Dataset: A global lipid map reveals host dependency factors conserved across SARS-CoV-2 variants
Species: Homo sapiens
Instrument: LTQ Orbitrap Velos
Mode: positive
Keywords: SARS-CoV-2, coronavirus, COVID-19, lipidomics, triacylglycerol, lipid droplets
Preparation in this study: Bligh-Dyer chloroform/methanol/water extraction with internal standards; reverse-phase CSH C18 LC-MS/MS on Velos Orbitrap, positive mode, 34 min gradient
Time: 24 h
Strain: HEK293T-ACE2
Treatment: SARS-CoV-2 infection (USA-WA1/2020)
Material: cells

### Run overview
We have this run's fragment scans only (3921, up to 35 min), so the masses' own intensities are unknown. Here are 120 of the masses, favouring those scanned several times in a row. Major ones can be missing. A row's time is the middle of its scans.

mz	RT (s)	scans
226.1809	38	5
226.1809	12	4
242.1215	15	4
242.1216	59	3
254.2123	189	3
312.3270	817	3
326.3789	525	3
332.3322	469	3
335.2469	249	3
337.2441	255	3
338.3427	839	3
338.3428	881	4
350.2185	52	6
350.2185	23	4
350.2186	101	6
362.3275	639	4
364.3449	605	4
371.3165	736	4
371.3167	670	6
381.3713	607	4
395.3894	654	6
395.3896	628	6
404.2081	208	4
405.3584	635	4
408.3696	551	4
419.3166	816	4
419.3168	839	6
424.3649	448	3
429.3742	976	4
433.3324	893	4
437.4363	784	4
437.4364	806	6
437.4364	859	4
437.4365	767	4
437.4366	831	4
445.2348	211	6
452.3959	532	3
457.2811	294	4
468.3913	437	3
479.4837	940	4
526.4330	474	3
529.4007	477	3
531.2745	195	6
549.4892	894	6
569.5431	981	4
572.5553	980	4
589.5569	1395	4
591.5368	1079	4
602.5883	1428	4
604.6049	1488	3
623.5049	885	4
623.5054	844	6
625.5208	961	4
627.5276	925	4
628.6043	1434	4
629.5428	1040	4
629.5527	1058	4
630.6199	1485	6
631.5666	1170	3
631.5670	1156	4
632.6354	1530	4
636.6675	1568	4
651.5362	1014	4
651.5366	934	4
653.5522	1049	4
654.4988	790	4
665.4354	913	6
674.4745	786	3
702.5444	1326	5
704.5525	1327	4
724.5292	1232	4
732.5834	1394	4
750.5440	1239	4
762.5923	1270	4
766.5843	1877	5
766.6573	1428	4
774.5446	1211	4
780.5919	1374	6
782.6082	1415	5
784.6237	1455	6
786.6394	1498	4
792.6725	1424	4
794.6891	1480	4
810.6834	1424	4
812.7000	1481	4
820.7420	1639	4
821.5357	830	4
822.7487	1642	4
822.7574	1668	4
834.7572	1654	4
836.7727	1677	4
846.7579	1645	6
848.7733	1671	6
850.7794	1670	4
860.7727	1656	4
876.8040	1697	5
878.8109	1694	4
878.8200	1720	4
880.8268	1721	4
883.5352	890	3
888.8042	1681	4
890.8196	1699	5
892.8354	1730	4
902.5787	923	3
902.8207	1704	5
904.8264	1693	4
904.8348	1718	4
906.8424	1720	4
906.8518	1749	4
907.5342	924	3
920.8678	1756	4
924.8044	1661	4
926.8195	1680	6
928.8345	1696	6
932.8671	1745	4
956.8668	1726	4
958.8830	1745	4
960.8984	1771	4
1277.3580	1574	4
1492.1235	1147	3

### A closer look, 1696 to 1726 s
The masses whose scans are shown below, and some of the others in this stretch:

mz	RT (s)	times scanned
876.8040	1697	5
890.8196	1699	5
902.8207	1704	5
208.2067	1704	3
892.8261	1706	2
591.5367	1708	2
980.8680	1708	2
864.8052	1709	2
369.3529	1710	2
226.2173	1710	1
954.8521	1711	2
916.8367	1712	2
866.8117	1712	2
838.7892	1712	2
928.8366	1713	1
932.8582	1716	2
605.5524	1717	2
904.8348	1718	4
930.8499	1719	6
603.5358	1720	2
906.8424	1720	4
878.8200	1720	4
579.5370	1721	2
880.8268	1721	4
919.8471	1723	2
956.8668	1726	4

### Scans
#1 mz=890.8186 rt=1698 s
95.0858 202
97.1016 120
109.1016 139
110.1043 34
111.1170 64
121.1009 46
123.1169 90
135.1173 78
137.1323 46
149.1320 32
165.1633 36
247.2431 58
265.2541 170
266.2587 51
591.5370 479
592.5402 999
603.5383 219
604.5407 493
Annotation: triacylglycerol; TG 53:2; C56H104O6; [M+NH4]+.
Peaks: 603.5383 C39H71O4+; 591.5370 C38H71O4+; 265.2541 C18H33O+; 247.2431 C18H31+; 137.1323 C10H17+; 135.1173 C10H15+; 123.1169 C9H15+; 121.1009 C9H13+; 111.1170 C8H15+; 109.1016 C8H13+; 97.1016 C7H13+; 95.0858 C7H11+

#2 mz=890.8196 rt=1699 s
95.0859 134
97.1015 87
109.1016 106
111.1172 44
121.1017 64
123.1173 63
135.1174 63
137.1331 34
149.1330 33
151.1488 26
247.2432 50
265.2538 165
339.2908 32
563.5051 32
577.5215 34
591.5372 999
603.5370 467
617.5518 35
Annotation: triacylglycerol; TG 53:2; C56H104O6; [M+NH4]+.
Peaks: 603.5370 C39H71O4+; 591.5372 C38H71O4+; 265.2538 C18H33O+; 247.2432 C18H31+; 135.1174 C10H15+; 123.1173 C9H15+; 121.1017 C9H13+; 111.1172 C8H15+; 109.1016 C8H13+; 97.1015 C7H13+; 95.0859 C7H11+

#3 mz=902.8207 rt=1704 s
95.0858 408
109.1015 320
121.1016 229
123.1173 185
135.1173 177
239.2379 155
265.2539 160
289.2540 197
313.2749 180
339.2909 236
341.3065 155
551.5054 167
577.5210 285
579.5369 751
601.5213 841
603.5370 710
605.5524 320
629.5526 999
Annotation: Level 3: TG 54:3 | C57H104O6 | [M+NH4]+.
Peaks: 629.5526 C41H73O4+; 605.5524 C39H73O4+; 603.5370 C39H71O4+; 601.5213 C39H69O4+; 579.5369 C37H71O4+; 577.5210 C37H69O4+; 551.5054 C35H67O4+; 341.3065 C21H41O3+; 339.2909 C21H39O3+; 313.2749 C19H37O3+; 289.2540 C20H33O+; 265.2539 C18H33O+; 239.2379 C16H31O+; 135.1173 C10H15+; 123.1173 C9H15+; 121.1016 C9H13+; 109.1015 C8H13+; 95.0858 C7H11+

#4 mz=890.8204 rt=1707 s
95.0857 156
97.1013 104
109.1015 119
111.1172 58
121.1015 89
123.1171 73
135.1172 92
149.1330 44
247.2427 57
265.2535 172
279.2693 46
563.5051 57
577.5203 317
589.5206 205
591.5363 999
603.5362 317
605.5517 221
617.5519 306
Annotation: Level 3: TG 53:2 | C56H104O6 | [M+NH4]+.
Peaks: 617.5519 C40H73O4+; 605.5517 C39H73O4+; 603.5362 C39H71O4+; 591.5363 C38H71O4+; 589.5206 C38H69O4+; 577.5203 C37H69O4+; 563.5051 C36H67O4+; 279.2693 C19H35O+; 265.2535 C18H33O+; 247.2427 C18H31+; 149.1330 C11H17+; 135.1172 C10H15+; 123.1171 C9H15+; 121.1015 C9H13+; 111.1172 C8H15+; 109.1015 C8H13+; 97.1013 C7H13+; 95.0857 C7H11+

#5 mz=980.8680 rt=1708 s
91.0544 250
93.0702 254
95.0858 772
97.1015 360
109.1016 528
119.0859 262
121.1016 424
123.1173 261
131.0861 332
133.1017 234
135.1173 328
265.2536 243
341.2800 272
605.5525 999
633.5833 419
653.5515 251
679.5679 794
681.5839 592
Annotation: triacylglycerol; TG 60:6; C63H110O6; [M+NH4]+. Sum composition; the individual chains are not resolved.
Peaks: 681.5839 C45H77O4+; 679.5679 C45H75O4+; 653.5515 C43H73O4+; 633.5833 C41H77O4+; 605.5525 C39H73O4+; 265.2536 C18H33O+; 135.1173 C10H15+; 133.1017 C10H13+; 131.0861 C10H11+; 123.1173 C9H15+; 121.1016 C9H13+; 119.0859 C9H11+; 109.1016 C8H13+; 97.1015 C7H13+; 95.0858 C7H11+; 93.0702 C7H9+; 91.0544 C7H7+

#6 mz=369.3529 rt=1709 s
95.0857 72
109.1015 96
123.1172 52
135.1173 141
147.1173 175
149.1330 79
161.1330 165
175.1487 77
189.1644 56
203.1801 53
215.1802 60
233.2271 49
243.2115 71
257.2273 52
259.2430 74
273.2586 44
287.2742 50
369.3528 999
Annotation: The ion is C27H45+. Confidence 1.00. Class: Steroids and steroid derivatives.
Peaks: 369.3528 C27H45+ precursor; 287.2742 C21H35+ (loss of C6H10); 273.2586 C20H33+ (loss of C7H12); 259.2430 C19H31+ (loss of C8H14); 257.2273 C19H29+ (loss of C8H16); 243.2115 C18H27+ (loss of C9H18); 233.2271 C17H29+ (loss of C10H16); 215.1802 C16H23+ (loss of C11H22); 203.1801 C15H23+ (loss of C12H22); 189.1644 C14H21+ (loss of C13H24); 175.1487 C13H19+ (loss of C14H26); 161.1330 C12H17+; 149.1330 C11H17+; 147.1173 C11H15+; 135.1173 C10H15+; 123.1172 C9H15+; 109.1015 C8H13+; 95.0857 C7H11+

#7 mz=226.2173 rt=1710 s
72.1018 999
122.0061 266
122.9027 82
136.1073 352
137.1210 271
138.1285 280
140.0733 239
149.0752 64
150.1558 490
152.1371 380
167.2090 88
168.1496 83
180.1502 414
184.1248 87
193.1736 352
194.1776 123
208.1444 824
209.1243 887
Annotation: Ion formula probably C14H28NO+. This scan alone may not settle the call. Some main peaks are unassigned, so the spectrum may be mixed.

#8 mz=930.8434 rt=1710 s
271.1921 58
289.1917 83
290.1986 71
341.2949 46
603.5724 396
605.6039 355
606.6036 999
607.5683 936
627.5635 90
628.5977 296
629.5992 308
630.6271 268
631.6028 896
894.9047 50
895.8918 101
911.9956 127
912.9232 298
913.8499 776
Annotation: The ion is C59H110NO6+. What was isolated is the M+2 isotope of that ion. Confidence 0.97.

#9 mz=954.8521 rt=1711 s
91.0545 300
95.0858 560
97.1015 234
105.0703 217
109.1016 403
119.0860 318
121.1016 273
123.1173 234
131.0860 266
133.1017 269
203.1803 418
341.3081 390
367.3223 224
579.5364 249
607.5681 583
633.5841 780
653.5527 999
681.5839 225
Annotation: The ion is C61H112NO6+. Confidence 1.00. Class: Glycerolipids.
Peaks: 681.5839 C45H77O4+; 653.5527 C43H73O4+; 633.5841 C41H77O4+; 607.5681 C39H75O4+; 579.5364 C37H71O4+; 367.3223 C23H43O3+; 341.3081 C24H39N+•; 203.1803 C15H23+; 133.1017 C10H13+; 131.0860 C10H11+; 123.1173 C9H15+; 121.1016 C9H13+; 119.0860 C9H11+; 109.1016 C8H13+; 105.0703 C8H9+; 97.1015 C7H13+; 95.0858 C7H11+; 91.0545 C7H7+

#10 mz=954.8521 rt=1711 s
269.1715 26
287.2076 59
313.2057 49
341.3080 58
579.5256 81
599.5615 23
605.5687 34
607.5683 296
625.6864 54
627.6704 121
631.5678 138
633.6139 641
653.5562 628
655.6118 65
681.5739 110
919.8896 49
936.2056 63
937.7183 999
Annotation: Level 3: TG 58:5 | C61H108O6 | [M+NH4]+.
Peaks: 681.5739 C44H75NO4+•; 631.5678 C41H75O4+; 607.5683 C39H75O4+

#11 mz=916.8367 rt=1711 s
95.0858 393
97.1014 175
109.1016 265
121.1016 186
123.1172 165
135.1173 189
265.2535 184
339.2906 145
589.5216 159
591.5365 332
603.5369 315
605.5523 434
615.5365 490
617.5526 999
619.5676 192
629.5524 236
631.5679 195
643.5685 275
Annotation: [M+NH4]+ of TG 55:3, C58H106O6 (rule-based lipid annotation). Sum composition; the individual chains are not resolved.
Peaks: 643.5685 C42H75O4+; 631.5679 C41H75O4+; 629.5524 C41H73O4+; 619.5676 C40H75O4+; 617.5526 C40H73O4+; 615.5365 C40H71O4+; 605.5523 C39H73O4+; 603.5369 C39H71O4+; 591.5365 C38H71O4+; 589.5216 C38H69O4+; 339.2906 C21H39O3+; 265.2535 C18H33O+; 135.1173 C10H15+; 123.1172 C9H15+; 121.1016 C9H13+; 109.1016 C8H13+; 97.1014 C7H13+; 95.0858 C7H11+

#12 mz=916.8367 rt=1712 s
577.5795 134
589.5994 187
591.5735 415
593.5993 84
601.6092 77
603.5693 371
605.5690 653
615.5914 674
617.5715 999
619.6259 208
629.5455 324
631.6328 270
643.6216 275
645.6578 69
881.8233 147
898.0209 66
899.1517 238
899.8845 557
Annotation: The ion is C58H110NO6+.

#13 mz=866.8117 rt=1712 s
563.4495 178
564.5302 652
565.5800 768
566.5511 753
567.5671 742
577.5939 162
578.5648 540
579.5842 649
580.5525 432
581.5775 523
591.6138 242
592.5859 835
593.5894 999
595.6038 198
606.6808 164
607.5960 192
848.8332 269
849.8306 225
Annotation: Ion formula probably C54H106NO6+. What was isolated is the M+2 isotope of that ion.

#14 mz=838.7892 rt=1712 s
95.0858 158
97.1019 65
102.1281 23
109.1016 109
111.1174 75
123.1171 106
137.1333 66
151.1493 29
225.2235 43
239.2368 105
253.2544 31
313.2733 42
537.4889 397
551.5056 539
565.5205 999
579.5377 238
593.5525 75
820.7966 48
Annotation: [M+NH4]+ of TG 49:0, C52H100O6 (rule-based lipid annotation).
Peaks: 593.5525 C38H73O4+; 579.5377 C37H71O4+; 565.5205 C36H69O4+; 551.5056 C35H67O4+; 537.4889 C34H65O4+; 239.2368 C16H31O+; 137.1333 C10H17+; 123.1171 C9H15+; 111.1174 C8H15+; 109.1016 C8H13+; 97.1019 C7H13+; 95.0858 C7H11+

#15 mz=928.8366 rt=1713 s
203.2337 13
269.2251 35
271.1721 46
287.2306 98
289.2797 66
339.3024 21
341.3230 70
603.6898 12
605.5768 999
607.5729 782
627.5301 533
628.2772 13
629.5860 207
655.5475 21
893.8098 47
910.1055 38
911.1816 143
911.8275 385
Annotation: The ion is C59H110NO6+. Confidence 0.98. Class: Glycerolipids.
Peaks: 607.5729 C42H73NO+•

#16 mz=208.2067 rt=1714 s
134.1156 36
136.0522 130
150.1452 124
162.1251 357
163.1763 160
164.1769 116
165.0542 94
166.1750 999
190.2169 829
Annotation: Ion formula probably C14H26N+. Some main peaks are unassigned, so the spectrum may be mixed.

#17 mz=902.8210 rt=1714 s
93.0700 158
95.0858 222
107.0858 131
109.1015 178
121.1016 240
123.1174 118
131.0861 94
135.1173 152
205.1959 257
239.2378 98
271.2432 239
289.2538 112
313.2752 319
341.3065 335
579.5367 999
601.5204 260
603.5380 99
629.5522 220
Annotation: Lipid: TG 54:3 (C57H104O6, [M+NH4]+).
Peaks: 629.5522 C41H73O4+; 603.5380 C39H71O4+; 601.5204 C39H69O4+; 579.5367 C37H71O4+; 341.3065 C21H41O3+; 313.2752 C19H37O3+; 289.2538 C20H33O+; 271.2432 C20H31+; 239.2378 C16H31O+; 205.1959 C15H25+; 135.1173 C10H15+; 131.0861 C10H11+; 123.1174 C9H15+; 121.1016 C9H13+; 109.1015 C8H13+; 107.0858 C8H11+; 95.0858 C7H11+; 93.0700 C7H9+

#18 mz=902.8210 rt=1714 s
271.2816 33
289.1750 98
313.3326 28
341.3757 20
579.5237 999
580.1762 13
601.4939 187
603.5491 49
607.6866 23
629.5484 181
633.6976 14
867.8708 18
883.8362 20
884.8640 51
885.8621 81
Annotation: Ion formula probably C57H108NO6+. Confidence 0.74. Class: Glycerolipids.

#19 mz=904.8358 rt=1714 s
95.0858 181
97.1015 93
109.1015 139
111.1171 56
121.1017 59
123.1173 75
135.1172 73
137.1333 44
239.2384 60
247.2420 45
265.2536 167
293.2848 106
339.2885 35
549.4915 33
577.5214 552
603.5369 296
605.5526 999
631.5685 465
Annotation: Lipid: TG 54:2 (C57H106O6, [M+NH4]+).
Peaks: 631.5685 C41H75O4+; 605.5526 C39H73O4+; 603.5369 C39H71O4+; 577.5214 C37H69O4+; 293.2848 C20H37O+; 265.2536 C18H33O+; 247.2420 C18H31+; 239.2384 C16H31O+; 137.1333 C10H17+; 135.1172 C10H15+; 123.1173 C9H15+; 121.1017 C9H13+; 111.1171 C8H15+; 109.1015 C8H13+; 97.1015 C7H13+; 95.0858 C7H11+

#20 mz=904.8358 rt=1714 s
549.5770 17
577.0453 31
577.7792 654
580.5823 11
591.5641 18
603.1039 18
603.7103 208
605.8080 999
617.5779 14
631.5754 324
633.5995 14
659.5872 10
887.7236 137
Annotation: Ion formula probably C57H110NO6+.

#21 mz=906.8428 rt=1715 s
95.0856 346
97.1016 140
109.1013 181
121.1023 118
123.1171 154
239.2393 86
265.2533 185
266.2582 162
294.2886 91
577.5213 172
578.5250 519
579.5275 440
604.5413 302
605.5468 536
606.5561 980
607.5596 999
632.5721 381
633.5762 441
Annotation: The ion is C57H110NO6+. What was isolated is the M+2 isotope of that ion.

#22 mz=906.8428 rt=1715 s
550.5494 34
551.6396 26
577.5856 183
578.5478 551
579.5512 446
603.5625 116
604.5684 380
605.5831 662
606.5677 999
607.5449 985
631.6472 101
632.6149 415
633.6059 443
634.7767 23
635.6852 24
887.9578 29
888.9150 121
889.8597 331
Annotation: The ion is C57H110NO6+. What was isolated is the M+2 isotope of that ion.

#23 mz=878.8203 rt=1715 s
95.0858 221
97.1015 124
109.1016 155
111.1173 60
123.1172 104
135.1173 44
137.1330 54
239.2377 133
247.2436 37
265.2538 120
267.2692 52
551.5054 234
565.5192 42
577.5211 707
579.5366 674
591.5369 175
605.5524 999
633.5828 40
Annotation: triacylglycerol; TG 52:1; C55H104O6; [M+NH4]+. Only the total of carbons and double bonds is known.
Peaks: 633.5828 C41H77O4+; 605.5524 C39H73O4+; 591.5369 C38H71O4+; 579.5366 C37H71O4+; 577.5211 C37H69O4+; 565.5192 C36H69O4+; 551.5054 C35H67O4+; 267.2692 C18H35O+; 265.2538 C18H33O+; 239.2377 C16H31O+; 137.1330 C10H17+; 135.1173 C10H15+; 123.1172 C9H15+; 111.1173 C8H15+; 109.1016 C8H13+; 97.1015 C7H13+; 95.0858 C7H11+

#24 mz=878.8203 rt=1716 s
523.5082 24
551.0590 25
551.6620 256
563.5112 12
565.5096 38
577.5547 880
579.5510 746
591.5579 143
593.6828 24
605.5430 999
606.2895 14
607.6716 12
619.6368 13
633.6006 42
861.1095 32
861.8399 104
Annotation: Ion formula probably C55H108NO6+. This scan alone may not settle the call.

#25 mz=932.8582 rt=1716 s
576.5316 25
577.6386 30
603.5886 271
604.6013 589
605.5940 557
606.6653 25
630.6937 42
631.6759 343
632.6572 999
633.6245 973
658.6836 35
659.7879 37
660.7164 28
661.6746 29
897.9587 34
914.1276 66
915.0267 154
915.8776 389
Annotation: The ion is C59H112NO6+. What was isolated is the M+2 isotope of that ion.

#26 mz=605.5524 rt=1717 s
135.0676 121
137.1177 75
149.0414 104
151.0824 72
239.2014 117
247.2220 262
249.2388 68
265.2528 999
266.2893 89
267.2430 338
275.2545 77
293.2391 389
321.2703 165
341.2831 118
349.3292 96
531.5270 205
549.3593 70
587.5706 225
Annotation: Ion formula probably C39H73O4+. Some main peaks are unassigned, so the spectrum may be mixed.

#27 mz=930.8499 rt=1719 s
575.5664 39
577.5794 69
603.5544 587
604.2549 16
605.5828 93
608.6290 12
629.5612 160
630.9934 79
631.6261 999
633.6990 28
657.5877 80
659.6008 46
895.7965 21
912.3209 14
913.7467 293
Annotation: The ion is C59H112NO6+. Confidence 1.00. Class: Glycerolipids.
Peaks: 659.6008 C43H79O4+

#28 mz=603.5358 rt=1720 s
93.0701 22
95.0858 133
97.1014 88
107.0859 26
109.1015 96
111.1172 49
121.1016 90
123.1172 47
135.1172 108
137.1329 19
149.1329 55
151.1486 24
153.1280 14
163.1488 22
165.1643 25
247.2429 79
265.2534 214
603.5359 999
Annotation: The ion is C39H71O4+. Confidence 1.00. Class: Glycerolipids.
Peaks: 603.5359 C39H71O4+ precursor; 265.2534 C18H33O+; 247.2429 C18H31+; 165.1643 C12H21+; 163.1488 C12H19+; 153.1280 C10H17O+; 151.1486 C11H19+; 149.1329 C11H17+; 137.1329 C10H17+; 135.1172 C10H15+; 123.1172 C9H15+; 121.1016 C9H13+; 111.1172 C8H15+; 109.1015 C8H13+; 107.0859 C8H11+; 97.1014 C7H13+; 95.0858 C7H11+; 93.0701 C7H9+

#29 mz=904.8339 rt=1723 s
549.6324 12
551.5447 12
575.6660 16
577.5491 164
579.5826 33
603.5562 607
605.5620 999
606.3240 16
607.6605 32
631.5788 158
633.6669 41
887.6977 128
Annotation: Ion formula probably C57H110NO6+. This scan alone may not settle the call.

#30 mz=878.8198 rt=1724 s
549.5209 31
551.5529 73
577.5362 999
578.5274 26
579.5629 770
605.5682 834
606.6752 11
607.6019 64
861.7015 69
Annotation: Ion formula probably C55H108NO6+. This scan alone may not settle the call.

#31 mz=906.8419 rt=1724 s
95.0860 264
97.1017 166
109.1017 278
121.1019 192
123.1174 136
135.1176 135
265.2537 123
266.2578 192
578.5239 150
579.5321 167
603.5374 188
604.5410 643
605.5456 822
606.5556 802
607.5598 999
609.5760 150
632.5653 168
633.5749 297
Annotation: Ion formula probably C57H110NO6+. What was isolated is the M+2 isotope of that ion.

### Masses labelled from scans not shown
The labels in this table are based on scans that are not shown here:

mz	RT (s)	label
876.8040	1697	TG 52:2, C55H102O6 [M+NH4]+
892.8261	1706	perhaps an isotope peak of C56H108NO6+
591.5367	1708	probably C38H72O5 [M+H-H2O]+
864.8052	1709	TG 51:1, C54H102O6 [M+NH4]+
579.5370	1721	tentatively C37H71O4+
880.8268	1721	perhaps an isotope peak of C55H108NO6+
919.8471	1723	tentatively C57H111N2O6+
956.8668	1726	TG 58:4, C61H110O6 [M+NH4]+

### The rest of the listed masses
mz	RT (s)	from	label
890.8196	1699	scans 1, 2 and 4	TG 53:2, C56H104O6 [M+NH4]+
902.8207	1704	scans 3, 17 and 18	TG 54:3, C57H104O6 [M+NH4]+
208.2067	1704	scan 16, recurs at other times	tentatively C14H26N+ (the spectrum may be mixed) (perhaps background, or a peak's tail)
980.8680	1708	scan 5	TG 60:6, C63H110O6 [M+NH4]+
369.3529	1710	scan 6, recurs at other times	C27H45+ (perhaps background, or a peak's tail)
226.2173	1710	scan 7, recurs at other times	tentatively C14H28NO+ (the spectrum may be mixed) (perhaps background, or a peak's tail)
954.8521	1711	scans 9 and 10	TG 58:5, C61H108O6 [M+NH4]+
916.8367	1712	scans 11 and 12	TG 55:3, C58H106O6 [M+NH4]+
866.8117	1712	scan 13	perhaps an isotope peak of C54H106NO6+
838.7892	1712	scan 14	TG 49:0, C52H100O6 [M+NH4]+
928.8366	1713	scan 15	C59H110NO6+
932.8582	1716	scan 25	perhaps an isotope peak of C59H112NO6+
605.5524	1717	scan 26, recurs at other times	tentatively C39H73O4+ (the spectrum may be mixed) (perhaps background, or a peak's tail)
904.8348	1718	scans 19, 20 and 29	TG 54:2, C57H106O6 [M+NH4]+
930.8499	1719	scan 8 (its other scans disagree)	perhaps an isotope peak of C59H110NO6+
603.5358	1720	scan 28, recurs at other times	C39H71O4+ (perhaps background, or a peak's tail)
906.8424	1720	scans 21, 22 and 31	perhaps an isotope peak of C57H110NO6+
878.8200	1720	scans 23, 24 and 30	TG 52:1, C55H104O6 [M+NH4]+